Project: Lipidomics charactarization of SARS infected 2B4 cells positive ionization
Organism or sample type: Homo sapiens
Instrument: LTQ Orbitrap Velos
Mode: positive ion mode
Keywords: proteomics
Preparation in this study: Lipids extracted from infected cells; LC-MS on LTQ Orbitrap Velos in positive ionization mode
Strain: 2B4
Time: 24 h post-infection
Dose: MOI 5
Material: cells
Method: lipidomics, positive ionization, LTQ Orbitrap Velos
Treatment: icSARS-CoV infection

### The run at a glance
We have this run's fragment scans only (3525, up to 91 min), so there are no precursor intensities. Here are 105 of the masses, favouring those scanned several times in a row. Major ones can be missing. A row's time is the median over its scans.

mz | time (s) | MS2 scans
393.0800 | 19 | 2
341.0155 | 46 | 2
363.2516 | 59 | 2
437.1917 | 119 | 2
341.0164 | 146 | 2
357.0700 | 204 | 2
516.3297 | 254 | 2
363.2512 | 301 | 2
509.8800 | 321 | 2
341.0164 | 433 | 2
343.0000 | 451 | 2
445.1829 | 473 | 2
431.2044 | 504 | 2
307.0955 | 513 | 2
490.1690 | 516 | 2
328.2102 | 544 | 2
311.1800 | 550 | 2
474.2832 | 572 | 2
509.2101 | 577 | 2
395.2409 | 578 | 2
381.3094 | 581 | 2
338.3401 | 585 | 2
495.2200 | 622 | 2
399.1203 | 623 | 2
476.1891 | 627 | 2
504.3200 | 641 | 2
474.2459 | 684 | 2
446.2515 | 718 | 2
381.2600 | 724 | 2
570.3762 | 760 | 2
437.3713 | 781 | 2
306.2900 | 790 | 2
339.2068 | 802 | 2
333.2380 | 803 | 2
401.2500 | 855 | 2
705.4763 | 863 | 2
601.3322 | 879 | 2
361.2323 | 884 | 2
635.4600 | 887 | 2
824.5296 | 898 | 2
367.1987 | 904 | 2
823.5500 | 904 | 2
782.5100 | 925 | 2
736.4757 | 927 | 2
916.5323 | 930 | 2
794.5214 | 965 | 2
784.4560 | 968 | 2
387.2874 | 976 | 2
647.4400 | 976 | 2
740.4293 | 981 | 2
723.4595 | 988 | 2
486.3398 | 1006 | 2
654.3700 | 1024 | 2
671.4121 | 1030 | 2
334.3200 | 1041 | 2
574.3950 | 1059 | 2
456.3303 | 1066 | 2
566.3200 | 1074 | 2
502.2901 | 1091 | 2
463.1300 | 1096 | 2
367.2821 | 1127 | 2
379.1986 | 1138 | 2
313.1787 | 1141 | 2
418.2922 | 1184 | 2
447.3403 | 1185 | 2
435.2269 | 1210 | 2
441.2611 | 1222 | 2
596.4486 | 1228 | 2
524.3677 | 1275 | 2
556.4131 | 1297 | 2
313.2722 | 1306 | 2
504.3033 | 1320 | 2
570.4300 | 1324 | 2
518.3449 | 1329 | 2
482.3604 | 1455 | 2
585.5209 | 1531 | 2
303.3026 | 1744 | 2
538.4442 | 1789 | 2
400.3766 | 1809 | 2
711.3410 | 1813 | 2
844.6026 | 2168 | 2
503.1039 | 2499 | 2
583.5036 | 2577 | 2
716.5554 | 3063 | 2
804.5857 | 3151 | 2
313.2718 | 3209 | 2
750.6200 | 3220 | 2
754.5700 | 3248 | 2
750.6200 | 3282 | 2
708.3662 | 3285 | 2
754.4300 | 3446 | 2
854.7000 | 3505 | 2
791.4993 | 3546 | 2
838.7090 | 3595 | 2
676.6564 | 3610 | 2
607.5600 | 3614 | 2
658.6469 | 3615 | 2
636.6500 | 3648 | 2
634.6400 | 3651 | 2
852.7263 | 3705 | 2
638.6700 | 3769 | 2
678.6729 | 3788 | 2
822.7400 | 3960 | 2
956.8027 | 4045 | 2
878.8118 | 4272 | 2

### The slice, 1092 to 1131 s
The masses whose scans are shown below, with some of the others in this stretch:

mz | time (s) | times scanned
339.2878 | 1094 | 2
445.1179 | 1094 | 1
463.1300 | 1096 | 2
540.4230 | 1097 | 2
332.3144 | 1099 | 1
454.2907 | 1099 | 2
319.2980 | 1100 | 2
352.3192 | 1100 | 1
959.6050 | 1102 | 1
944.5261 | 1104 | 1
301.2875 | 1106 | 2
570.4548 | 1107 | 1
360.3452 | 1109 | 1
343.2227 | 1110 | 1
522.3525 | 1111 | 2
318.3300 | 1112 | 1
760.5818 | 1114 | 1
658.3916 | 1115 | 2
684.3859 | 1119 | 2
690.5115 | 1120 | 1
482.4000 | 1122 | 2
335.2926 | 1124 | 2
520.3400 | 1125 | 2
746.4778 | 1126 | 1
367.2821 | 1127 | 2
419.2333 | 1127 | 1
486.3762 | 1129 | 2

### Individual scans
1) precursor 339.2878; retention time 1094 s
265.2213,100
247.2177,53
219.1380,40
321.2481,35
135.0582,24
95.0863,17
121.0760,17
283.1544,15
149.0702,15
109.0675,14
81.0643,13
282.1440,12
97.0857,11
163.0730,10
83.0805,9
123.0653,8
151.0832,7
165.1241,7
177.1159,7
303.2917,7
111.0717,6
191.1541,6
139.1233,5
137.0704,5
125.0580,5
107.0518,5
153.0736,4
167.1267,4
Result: Best ion formula, uncertain: C21H39O3+. A better scan would help confirm this. Much of the strong signal is not assigned to this ion.

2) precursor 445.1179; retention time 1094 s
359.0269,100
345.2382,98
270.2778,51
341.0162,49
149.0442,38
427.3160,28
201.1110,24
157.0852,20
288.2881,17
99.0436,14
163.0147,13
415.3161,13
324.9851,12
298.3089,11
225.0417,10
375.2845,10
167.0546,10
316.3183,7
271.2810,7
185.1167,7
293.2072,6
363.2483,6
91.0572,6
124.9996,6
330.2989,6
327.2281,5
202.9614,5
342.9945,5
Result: Likely siloxane background ion. (p = 0.95)

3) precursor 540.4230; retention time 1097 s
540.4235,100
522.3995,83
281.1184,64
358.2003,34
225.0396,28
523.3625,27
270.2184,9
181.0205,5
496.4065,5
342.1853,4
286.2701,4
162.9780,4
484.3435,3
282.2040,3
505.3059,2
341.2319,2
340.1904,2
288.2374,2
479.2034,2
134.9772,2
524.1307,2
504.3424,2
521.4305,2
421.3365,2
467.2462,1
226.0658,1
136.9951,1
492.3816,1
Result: Composition C31H58NO6+; not identified further. A better scan would help confirm this.

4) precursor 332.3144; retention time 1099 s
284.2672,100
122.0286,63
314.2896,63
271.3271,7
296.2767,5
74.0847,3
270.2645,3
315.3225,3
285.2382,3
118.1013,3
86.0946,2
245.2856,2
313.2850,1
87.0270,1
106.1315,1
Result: Best ion formula, uncertain: C19H42NO3+. A better scan would help confirm this.

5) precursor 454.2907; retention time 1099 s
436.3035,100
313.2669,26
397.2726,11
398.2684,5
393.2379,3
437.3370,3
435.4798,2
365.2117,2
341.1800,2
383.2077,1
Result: Composition C21H45NO7P+; not identified further. A better scan would help confirm this. Much of the strong signal is not assigned to this ion.

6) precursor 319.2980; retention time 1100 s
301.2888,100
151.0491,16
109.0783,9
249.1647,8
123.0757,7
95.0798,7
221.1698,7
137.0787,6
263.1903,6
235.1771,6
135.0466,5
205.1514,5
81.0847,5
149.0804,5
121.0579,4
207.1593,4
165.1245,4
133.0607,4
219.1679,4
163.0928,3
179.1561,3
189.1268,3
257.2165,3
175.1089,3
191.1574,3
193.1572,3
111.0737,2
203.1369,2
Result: Best ion formula, uncertain: C22H39O+. (p = 0.57).
Assigned peaks:
  301.2888 C22H37+ (H2O lost)

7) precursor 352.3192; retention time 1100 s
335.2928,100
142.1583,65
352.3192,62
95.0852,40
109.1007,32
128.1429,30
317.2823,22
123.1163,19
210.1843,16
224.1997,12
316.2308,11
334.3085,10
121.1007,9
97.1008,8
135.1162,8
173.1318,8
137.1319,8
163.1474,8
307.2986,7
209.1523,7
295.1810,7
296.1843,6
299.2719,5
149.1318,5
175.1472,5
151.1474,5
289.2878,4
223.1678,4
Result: Composition C22H42NO2+; not identified further. (p = 0.95).
Assigned peaks:
  352.3192 C22H42NO2+ precursor
  335.2928 C22H39O2+ (NH3 lost)
  334.3085 C22H40NO+ (H2O lost)
  317.2823 C22H37O+ (H2O + NH3 lost)
  307.2986 C21H39O+ (CH3NO lost)
  299.2719 C22H35+ (2 H2O + NH3 lost)
  289.2878 C21H37+ (CH5NO2 lost)
  224.1997 C14H26NO+
  223.1678 C14H23O2+
  210.1843 C13H24NO+
  209.1523 C13H21O2+
  175.1472 C13H19+
  173.1318 C13H17+
  163.1474 C12H19+
  151.1474 C11H19+
  149.1318 C11H17+
  142.1583 C9H20N+
  137.1319 C10H17+
  135.1162 C10H15+
  128.1429 C8H18N+
  123.1163 C9H15+
  121.1007 C9H13+
  109.1007 C8H13+
  97.1008 C7H13+
  95.0852 C7H11+

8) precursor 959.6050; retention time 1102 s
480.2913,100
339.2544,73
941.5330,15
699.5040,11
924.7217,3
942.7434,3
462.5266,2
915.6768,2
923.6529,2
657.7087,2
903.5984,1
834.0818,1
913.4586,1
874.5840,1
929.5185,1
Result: Probably LPE 18:1, C23H46NO7P, as [2M+H]+. Another ion of the same compound would help confirm this. (p = 0.70)

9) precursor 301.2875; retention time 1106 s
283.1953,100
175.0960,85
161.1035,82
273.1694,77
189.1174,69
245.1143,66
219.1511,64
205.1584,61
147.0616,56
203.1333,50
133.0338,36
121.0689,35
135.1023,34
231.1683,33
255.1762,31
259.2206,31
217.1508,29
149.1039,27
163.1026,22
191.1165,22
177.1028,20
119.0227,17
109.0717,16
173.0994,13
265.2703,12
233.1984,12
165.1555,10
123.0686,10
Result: Composition C22H37+; not identified further. A better scan would help confirm this. Much of the strong signal is not assigned to this ion.

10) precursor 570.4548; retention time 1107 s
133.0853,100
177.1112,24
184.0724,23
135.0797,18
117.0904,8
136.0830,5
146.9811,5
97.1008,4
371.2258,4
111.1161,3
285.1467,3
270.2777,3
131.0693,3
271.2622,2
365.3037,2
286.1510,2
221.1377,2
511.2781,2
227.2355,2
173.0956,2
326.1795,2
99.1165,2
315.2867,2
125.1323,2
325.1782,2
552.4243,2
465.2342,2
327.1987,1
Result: Likely formula C29H60O9 ([M+NH4]+, ion C29H64NO9+). (p = 0.97). Class: Organooxygen compounds.
Assigned peaks:
  177.1112 C8H17O4+
  135.0797 C9H11O+
  133.0853 C6H13O3+
  117.0904 C6H13O2+
  97.1008 C7H13+
Candidates for C29H60O9 [M+NH4]+, with the chance of each:
  CCCCCCCCCCCCCOCCOCCOCCOCCOCCOCCOCCOCCO, p=44%
  CC(C)CCCCCCCCCCOCCOCCOCCOCCOCCOCCOCCOCCO, p=5%
  none of these, p=51%

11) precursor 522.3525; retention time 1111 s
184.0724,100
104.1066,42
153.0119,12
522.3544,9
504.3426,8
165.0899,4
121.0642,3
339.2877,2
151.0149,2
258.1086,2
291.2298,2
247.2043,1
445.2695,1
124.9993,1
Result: [M+H]+ of LPC 18:1, C26H52NO7P (rule-based lipid annotation).
Assigned peaks:
  522.3544 C26H53NO7P+ precursor
  504.3426 C26H51NO6P+ (H2O lost)
  184.0724 C5H15NO4P+
  104.1066 C5H14NO+

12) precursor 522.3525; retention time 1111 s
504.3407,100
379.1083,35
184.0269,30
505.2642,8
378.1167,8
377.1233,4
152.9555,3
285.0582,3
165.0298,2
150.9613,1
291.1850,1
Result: Composition C26H53NO7P+; not identified further. A better scan would help confirm this.

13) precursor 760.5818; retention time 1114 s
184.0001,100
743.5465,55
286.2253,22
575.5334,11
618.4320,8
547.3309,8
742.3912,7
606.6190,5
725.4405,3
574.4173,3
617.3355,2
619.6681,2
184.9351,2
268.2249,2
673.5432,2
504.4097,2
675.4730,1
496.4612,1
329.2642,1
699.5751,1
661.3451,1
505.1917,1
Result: Tentatively the lipid PC 34:1 (C42H82NO8P, [M+H]+). A better scan would help confirm this. (p = 0.65).
Assigned peaks:
  184.0001 C3H7NO6P+

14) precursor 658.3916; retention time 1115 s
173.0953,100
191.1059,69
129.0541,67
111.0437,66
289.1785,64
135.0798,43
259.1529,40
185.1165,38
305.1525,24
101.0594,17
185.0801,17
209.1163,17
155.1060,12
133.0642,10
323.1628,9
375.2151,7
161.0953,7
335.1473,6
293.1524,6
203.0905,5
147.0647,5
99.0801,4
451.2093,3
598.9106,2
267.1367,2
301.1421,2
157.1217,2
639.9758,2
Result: Likely formula C37H52O9 ([M+NH4]+, ion C37H56NO9+). (p = 0.92). Class: Benzene and substituted derivatives.
Assigned peaks:
  375.2151 C22H31O5+
  335.1473 C18H23O6+
  323.1628 C21H23O3+
  305.1525 C21H21O2+
  293.1524 C20H21O2+
  289.1785 C18H25O3+
  259.1529 C13H23O5+
  209.1163 C12H17O3+
  203.0905 C9H15O5+
  191.1059 C12H15O2+
  185.1165 C10H17O3+
  185.0801 C9H13O4+
  173.0953 C12H13O+
  161.0953 C11H13O+
  155.1060 C9H15O2+
  147.0647 C6H11O4+
  135.0798 C9H11O+
  133.0642 C9H9O+
  129.0541 C6H9O3+
  111.0437 C6H7O2+
  101.0594 C5H9O2+
  99.0801 C6H11O+

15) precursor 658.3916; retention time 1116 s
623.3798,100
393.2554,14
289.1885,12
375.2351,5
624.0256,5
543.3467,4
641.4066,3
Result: Composition C37H56NO9+; not identified further. (p = 0.90). Class: Benzene and substituted derivatives. A better scan would help confirm this.
Assigned peaks:
  623.3798 C37H53NO7+•
  375.2351 C19H35O7+

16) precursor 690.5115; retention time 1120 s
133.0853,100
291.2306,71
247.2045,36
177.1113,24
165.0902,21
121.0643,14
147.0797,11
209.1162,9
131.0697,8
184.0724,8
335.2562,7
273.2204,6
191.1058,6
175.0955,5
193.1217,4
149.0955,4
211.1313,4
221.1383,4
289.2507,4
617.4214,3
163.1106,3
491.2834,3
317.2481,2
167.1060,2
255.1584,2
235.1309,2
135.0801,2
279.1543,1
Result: Likely formula C37H68O10 ([M+NH4]+, ion C37H72NO10+). (p = 0.98). Class: Phenol ethers.
Assigned peaks:
  335.2562 C21H35O3+
  291.2306 C19H31O2+
  273.2204 C19H29O+
  247.2045 C17H27O+
  209.1162 C12H17O3+
  193.1217 C12H17O2+
  191.1058 C12H15O2+
  175.0955 C8H15O4+
  165.0902 C10H13O2+
  149.0955 C10H13O+
  147.0797 C10H11O+
  131.0697 C6H11O3+
  121.0643 C8H9O+
Candidates for C37H68O10 [M+NH4]+, with the chance of each:
  CCCCCCCCCc1ccc(OCCOCCOCCOCCOCCOCCOCCOCCOCCOCCCC)cc1, p=13%
  CCCCCCCCCc1ccc(OCCOCCOCCOCCOCCOCCOCCOCCOCCOC(C)(C)C)cc1 (in silico), p=7%
  none of these, p=80%

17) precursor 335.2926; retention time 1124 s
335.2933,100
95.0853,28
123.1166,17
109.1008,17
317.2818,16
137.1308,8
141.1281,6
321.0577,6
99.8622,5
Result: Composition C22H39O2+; not identified further. (p = 1.00). Class: Fatty Acyls.
Assigned peaks:
  335.2933 C22H39O2+ precursor
  317.2818 C22H37O+ (H2O lost)
  123.1166 C9H15+
  109.1008 C8H13+
  95.0853 C7H11+

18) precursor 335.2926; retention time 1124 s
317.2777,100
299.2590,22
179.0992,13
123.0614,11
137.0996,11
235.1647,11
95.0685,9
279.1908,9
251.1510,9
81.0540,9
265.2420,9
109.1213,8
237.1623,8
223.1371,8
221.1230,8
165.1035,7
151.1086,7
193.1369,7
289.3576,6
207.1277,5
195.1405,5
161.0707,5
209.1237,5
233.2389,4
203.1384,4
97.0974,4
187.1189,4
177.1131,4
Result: Composition C22H39O2+; not identified further. A better scan would help confirm this.

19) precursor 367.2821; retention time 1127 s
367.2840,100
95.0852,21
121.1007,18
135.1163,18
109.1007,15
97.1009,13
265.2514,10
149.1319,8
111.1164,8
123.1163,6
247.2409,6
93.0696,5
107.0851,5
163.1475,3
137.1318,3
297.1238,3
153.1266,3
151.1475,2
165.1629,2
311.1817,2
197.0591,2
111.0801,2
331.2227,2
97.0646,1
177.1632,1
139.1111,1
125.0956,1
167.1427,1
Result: Composition C22H39O4+; not identified further. (p = 0.99).
Assigned peaks:
  367.2840 C22H39O4+ precursor
  265.2514 C18H33O+
  247.2409 C18H31+
  177.1632 C13H21+
  167.1427 C11H19O+
  165.1629 C12H21+
  163.1475 C12H19+
  153.1266 C10H17O+
  151.1475 C11H19+
  149.1319 C11H17+
  139.1111 C9H15O+
  137.1318 C10H17+
  135.1163 C10H15+
  125.0956 C8H13O+
  123.1163 C9H15+
  121.1007 C9H13+
  111.1164 C8H15+
  111.0801 C7H11O+
  109.1007 C8H13+
  107.0851 C8H11+
  97.1009 C7H13+
  97.0646 C6H9O+
  95.0852 C7H11+
  93.0696 C7H9+

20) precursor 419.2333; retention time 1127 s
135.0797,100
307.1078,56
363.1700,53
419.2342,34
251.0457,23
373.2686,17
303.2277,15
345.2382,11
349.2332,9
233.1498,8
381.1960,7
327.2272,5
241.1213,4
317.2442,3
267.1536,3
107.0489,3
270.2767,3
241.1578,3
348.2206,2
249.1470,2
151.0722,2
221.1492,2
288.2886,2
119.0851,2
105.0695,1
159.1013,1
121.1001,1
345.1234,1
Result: Likely formula C24H35O4P ([M+H]+, ion C24H36O4P+). (p = 0.78).
Assigned peaks:
  419.2342 C24H36O4P+ precursor
  363.1700 C20H28O4P+ (C4H8 lost)
  307.1078 C16H20O4P+
  251.0457 C12H12O4P+
  135.0797 C9H11O+

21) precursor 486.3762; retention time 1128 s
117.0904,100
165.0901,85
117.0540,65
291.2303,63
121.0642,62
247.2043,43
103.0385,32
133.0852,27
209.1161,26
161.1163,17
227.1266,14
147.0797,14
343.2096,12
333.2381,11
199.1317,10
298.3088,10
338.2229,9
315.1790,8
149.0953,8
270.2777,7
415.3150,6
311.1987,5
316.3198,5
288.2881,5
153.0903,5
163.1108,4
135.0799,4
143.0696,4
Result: [M+NH4]+ of C27H48O6, probably CCCCCCCCCc1ccc(OCCOCCOCCOCCOCCOCC)cc1. (p = 0.73).
Assigned peaks:
  343.2096 C18H31O6+ (piece *c1ccc(OCCOCCOCCOCCOCCOCC)cc1)
  316.3198 C19H42NO2+
  315.1790 C16H27O6+
  298.3088 C19H40NO+
  288.2881 C17H38NO2+
  270.2777 C17H36NO+
  247.2043 C17H27O+ (piece *CCOc1ccc(CCCCCCCCC)cc1)
  227.1266 C12H19O4+
  209.1161 C12H17O3+
  199.1317 C11H19O3+
  165.0901 C10H13O2+
  163.1108 C11H15O+
  161.1163 C8H17O3+ (piece *CCOCCOCCOCC)
  153.0903 C9H13O2+
  149.0953 C10H13O+
  147.0797 C10H11O+
  143.0696 C7H11O3+
  135.0799 C9H11O+
  121.0642 C8H9O+
  117.0904 C6H13O2+ (piece *CCOCCOCC)
  117.0540 C5H9O3+
  103.0385 C4H7O3+
Candidates for C27H48O6 [M+NH4]+, with the chance of each:
  CCCCCCCCCc1ccc(OCCOCCOCCOCCOCCOCC)cc1, p=73%
  none of these, p=27%

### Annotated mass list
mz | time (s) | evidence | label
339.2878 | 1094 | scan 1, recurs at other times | tentatively C21H39O3+ (the spectrum may be mixed) (perhaps background, or a peak's tail)
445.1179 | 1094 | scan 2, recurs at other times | probably a siloxane background ion (perhaps background, or a peak's tail)
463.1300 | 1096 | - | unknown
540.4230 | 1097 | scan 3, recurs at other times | probably C31H58NO6+ (perhaps background, or a peak's tail)
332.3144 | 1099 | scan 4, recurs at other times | tentatively C19H42NO3+ (perhaps background, or a peak's tail)
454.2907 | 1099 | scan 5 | probably C21H45NO7P+ (the spectrum may be mixed)
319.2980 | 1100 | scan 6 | tentatively C22H39O+
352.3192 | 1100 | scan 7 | C22H42NO2+
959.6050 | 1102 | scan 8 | likely LPE 18:1, C23H46NO7P [2M+H]+
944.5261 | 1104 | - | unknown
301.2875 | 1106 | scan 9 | probably C22H37+ (the spectrum may be mixed)
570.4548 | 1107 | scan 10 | probably C29H60O9 [M+NH4]+
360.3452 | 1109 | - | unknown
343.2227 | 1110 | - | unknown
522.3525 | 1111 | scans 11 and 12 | LPC 18:1, C26H52NO7P [M+H]+
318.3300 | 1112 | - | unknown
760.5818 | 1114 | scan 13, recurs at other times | tentatively PC 34:1, C42H82NO8P [M+H]+ (perhaps background, or a peak's tail)
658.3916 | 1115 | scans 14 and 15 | probably C37H52O9 [M+NH4]+
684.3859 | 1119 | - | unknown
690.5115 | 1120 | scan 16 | probably C37H68O10 [M+NH4]+
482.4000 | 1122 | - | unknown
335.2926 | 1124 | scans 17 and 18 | C22H39O2+
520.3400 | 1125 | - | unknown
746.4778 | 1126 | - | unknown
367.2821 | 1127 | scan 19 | C22H39O4+
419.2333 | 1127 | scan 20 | probably C24H35O4P [M+H]+
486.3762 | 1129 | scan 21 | likely CCCCCCCCCc1ccc(OCCOCCOCCOCCOCCOCC)cc1, C27H48O6 [M+NH4]+, usually a lab contaminant